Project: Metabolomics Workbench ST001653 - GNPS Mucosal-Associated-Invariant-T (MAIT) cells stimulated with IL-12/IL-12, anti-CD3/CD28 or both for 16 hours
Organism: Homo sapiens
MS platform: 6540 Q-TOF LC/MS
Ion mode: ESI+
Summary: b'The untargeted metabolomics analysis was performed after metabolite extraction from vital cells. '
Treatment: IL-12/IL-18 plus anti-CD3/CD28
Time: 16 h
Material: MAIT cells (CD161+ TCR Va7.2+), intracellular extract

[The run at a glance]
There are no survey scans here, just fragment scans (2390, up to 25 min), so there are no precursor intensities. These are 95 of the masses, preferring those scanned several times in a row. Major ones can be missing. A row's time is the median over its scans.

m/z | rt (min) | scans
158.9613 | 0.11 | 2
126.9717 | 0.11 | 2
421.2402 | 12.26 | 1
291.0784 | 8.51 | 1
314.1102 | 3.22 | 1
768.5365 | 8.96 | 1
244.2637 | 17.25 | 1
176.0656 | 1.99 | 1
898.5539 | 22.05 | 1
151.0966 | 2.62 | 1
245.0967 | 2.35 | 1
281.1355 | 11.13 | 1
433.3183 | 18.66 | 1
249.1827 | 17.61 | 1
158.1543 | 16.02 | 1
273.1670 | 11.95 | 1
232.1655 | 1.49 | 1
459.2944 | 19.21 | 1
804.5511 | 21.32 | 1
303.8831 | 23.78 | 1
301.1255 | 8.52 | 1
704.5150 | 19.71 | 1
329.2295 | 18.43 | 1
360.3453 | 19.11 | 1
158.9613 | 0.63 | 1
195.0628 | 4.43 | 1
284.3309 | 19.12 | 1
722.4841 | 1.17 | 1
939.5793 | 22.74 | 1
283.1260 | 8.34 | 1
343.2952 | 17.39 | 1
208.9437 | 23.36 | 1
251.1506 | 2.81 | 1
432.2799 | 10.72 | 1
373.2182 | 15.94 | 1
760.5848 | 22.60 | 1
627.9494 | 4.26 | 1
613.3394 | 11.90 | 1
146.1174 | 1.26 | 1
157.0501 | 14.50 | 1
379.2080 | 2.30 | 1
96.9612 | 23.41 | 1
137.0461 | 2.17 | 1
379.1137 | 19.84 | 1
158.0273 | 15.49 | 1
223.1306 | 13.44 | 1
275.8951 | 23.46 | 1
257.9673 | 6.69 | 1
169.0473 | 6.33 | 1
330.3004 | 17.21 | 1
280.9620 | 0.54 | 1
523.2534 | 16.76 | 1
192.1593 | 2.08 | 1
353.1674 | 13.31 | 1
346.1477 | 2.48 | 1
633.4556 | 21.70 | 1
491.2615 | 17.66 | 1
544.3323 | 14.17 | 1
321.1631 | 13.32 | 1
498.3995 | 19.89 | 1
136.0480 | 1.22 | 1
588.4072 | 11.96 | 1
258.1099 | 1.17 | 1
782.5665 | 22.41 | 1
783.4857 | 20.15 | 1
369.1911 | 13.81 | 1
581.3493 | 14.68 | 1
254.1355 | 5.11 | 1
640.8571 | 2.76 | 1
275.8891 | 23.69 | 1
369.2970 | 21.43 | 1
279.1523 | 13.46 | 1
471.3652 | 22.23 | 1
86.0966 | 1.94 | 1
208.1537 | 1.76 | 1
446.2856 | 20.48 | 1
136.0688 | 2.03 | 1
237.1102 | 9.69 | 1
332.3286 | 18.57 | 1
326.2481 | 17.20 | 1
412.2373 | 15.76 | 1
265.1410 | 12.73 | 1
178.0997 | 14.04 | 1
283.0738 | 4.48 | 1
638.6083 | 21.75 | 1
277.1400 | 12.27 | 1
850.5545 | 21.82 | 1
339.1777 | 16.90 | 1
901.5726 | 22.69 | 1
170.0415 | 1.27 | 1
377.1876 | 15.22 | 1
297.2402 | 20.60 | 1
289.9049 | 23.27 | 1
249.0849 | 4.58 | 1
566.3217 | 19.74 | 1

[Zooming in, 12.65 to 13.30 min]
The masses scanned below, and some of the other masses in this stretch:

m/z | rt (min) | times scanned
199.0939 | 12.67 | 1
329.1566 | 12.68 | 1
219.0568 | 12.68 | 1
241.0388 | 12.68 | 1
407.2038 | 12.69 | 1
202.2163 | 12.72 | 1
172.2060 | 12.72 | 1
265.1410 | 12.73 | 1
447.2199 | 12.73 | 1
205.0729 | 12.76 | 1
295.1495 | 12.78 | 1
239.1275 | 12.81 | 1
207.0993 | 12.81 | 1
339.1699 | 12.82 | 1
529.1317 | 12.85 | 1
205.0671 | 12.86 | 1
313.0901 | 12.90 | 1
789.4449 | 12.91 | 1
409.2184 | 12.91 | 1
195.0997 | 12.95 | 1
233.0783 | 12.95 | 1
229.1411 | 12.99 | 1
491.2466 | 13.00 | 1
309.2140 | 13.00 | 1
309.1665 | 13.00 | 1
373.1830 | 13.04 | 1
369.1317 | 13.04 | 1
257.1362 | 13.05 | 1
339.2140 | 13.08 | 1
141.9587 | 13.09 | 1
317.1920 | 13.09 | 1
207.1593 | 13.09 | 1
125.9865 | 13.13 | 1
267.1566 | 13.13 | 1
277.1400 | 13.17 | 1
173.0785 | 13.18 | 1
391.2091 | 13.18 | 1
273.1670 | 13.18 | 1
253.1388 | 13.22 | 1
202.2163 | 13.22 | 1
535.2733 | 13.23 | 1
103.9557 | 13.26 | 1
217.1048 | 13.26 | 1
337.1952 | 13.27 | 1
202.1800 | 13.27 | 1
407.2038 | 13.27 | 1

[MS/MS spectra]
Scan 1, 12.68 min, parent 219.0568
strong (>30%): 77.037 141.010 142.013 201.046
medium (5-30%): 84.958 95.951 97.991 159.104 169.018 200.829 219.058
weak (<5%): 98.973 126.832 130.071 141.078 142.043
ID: [M+H]+ of C12H11O2P; a weak lead is Diphenylphosphinic acid, O=P(O)(c1ccccc1)c1ccccc1 or something close to it. Estimated probability 0.65.
Structure candidates for C12H11O2P [M+H]+, most likely first: Diphenylphosphinic acid, O=P(O)(c1ccccc1)c1ccccc1 (0.43) | none of these (0.57)
Fragment ions: 141.010: C6H6O2P+ | 219.058: C12H12O2P+ (precursor)

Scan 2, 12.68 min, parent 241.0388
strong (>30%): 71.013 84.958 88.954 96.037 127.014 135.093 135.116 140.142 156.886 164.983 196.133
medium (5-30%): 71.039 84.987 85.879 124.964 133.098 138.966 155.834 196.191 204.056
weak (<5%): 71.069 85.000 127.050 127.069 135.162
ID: Appears at about the same time as scan 1, and the two masses fit one molecule, C12H11O2P, as [M+H]+ there and [M+Na]+ here. Going by this scan only: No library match. Formula: undetermined. By mass alone: 71.013 C3H3O2+.

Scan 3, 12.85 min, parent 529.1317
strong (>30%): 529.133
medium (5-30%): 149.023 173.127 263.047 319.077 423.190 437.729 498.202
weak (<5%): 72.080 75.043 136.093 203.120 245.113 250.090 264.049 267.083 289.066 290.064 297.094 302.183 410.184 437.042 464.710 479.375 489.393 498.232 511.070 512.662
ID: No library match. Formula: undetermined. By mass alone: 75.043 C3H7O2+, 72.080 C4H10N+.

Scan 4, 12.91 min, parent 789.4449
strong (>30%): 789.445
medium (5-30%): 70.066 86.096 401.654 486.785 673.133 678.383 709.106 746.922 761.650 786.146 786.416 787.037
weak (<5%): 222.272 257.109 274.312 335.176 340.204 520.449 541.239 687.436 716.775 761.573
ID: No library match. Formula: undetermined. By mass alone: 86.096 C5H12N+, 70.066 C4H8N+.

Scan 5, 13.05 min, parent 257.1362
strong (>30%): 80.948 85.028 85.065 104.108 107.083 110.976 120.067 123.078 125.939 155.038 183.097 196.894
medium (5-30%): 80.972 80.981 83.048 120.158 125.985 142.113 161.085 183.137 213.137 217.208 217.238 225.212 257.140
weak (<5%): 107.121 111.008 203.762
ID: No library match. Formula: undetermined. By mass alone: 104.108 C5H14NO+.

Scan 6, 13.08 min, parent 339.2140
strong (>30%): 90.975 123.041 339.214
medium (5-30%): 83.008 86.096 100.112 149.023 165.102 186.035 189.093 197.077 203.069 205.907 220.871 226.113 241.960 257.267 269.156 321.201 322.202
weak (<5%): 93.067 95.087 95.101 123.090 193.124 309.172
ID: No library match. Formula: undetermined. By mass alone: 100.112 C6H14N+, 86.096 C5H12N+.

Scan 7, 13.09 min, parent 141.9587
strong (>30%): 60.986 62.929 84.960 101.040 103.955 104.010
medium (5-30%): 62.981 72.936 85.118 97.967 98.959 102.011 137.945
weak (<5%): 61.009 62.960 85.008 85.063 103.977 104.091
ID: Likely inorganic or metal-containing ion. Estimated probability 0.80.

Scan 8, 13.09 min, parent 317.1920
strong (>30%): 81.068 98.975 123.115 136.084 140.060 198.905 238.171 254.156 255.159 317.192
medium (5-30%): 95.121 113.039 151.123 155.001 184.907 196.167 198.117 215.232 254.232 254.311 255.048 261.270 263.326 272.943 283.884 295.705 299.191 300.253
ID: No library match. Formula: undetermined. By mass alone: 113.039 C9H5+.

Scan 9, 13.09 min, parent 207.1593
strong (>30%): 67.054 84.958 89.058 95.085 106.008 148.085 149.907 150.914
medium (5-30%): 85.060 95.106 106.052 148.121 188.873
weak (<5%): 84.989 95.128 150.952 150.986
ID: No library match. Formula: undetermined.

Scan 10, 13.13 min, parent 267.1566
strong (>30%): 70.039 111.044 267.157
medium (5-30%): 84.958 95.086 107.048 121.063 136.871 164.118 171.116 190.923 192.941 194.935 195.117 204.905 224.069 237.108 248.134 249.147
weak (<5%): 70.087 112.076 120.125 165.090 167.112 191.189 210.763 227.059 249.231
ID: Best ion formula, uncertain: C13H24NaO4+.

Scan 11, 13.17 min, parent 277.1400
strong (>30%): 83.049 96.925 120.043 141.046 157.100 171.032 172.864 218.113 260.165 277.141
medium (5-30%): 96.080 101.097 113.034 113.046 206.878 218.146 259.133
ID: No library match. Formula: undetermined. By mass alone: 113.034 C4H5N2O2+, 96.080 C6H10N+.

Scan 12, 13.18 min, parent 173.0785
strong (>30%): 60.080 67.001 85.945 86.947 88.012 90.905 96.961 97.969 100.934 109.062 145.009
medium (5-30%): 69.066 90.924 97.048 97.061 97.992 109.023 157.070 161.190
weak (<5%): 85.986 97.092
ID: Likely inorganic or metal-containing ion. This scan alone may not settle the call. Estimated probability 0.78.

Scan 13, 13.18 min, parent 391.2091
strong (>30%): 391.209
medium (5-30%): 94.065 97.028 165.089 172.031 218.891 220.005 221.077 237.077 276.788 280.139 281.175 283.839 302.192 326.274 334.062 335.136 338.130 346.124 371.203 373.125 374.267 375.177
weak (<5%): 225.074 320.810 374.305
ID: Best ion formula, uncertain: C20H32NaO6+.

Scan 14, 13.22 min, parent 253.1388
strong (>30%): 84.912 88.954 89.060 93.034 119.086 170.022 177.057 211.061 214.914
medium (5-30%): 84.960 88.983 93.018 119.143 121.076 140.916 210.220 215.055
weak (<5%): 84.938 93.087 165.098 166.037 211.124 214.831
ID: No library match. Formula: undetermined. By mass alone: 121.076 C7H9N2+, 119.086 C9H11+, 93.034 C6H5O+, 89.060 C4H9O2+.

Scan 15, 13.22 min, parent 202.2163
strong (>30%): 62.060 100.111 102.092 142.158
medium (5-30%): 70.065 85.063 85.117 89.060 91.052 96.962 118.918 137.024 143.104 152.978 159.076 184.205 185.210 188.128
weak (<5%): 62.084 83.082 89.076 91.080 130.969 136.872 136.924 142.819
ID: Ion C12H28NO+, likely [M+H]+ of C12H27NO; structure open. Estimated probability 0.83.
Fragment ions: 62.060: C2H8NO+ | 70.065: C4H8N+ | 100.111: C6H14N+ | 102.092: C5H12NO+ | 142.158: C9H20N+ | 184.205: C12H26N+

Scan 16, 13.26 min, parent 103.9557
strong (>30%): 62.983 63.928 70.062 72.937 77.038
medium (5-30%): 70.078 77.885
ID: Likely inorganic or metal-containing ion. Estimated probability 0.65.

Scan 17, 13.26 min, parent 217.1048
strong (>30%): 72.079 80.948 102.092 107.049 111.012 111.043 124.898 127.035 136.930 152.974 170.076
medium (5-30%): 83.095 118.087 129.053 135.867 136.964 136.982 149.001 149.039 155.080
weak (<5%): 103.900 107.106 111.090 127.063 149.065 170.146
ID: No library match. Formula: undetermined.

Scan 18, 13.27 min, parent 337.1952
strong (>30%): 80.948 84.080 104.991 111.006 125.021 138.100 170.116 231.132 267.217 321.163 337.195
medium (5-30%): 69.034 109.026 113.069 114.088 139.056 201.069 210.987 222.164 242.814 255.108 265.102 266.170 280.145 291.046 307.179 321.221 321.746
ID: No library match. Formula: undetermined. By mass alone: 84.080 C5H10N+, 69.034 C4H5O+.

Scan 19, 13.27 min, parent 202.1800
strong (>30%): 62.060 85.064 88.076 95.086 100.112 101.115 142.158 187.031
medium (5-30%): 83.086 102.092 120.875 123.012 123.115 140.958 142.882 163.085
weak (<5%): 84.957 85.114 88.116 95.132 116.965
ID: Ion formula C11H24NO2+; adduct and structure open. Estimated probability 0.96.
Structure candidates for C11H23NO2 [M+H]+, most likely first: 4-Hydroxy-1-(2-hydroxyethyl)-2,2,6,6-tetramethylpiperidine, CC1(C)CC(O)CC(C)(C)N1CCO (0.12) | none of these (0.88)
Fragment ions: 62.060: C2H8NO+ | 83.086: C6H11+ | 85.064: C5H9O+ | 88.076: C4H10NO+ | 95.086: C7H11+ | 100.112: C6H14N+ | 102.092: C5H12NO+

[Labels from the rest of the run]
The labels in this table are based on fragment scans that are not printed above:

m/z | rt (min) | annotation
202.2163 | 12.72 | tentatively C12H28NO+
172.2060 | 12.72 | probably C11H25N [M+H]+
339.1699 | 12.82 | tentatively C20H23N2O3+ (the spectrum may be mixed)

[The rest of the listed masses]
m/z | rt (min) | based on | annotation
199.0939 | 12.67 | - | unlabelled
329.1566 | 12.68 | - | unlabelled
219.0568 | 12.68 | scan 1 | tentatively Diphenylphosphinic acid or an isomer, C12H11O2P [M+H]+, usually a lab contaminant
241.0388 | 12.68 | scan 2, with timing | probably [M+Na]+ of the molecule that gives 219.0568 (tentatively Diphenylphosphinic acid or an isomer), usually a lab contaminant
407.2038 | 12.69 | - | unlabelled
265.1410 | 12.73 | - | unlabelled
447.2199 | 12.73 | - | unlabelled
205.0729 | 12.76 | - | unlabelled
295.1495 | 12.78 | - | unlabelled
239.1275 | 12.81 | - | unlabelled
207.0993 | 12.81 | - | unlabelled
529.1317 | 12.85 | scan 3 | unlabelled
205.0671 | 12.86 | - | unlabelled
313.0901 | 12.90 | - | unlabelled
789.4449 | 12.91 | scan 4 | unlabelled
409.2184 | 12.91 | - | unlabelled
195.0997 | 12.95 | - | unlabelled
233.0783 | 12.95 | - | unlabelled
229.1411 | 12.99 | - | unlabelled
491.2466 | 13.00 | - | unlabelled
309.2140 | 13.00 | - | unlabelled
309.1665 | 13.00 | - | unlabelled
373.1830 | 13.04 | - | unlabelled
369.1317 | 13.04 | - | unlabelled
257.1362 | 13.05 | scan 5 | unlabelled
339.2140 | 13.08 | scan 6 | unlabelled
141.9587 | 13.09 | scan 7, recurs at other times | probably an inorganic or metal-containing ion (perhaps background, or a peak's tail)
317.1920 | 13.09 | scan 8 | unlabelled
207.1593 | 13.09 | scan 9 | unlabelled
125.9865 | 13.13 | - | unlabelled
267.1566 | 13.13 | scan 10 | tentatively C13H24NaO4+
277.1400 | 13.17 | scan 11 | unlabelled
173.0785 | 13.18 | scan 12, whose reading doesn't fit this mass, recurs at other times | unlabelled (perhaps background, or a peak's tail)
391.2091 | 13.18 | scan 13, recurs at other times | tentatively C20H32NaO6+ (perhaps background, or a peak's tail)
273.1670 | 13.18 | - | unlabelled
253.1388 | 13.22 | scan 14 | unlabelled
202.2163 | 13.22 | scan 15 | probably C12H27NO [M+H]+
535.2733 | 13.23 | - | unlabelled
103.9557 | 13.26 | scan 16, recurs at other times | probably an inorganic or metal-containing ion (perhaps background, or a peak's tail)
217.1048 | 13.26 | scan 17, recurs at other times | unlabelled (perhaps background, or a peak's tail)
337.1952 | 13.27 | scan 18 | unlabelled
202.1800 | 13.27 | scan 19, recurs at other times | C11H24NO2+ (perhaps background, or a peak's tail)
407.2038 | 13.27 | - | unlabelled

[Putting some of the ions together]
- At 12.68 min, 2 masses probably come from one molecule, tentatively Diphenylphosphinic acid or an isomer (C12H11O2P), usually a lab contaminant: 219.0568 [M+H]+ and 241.0388 [M+Na]+.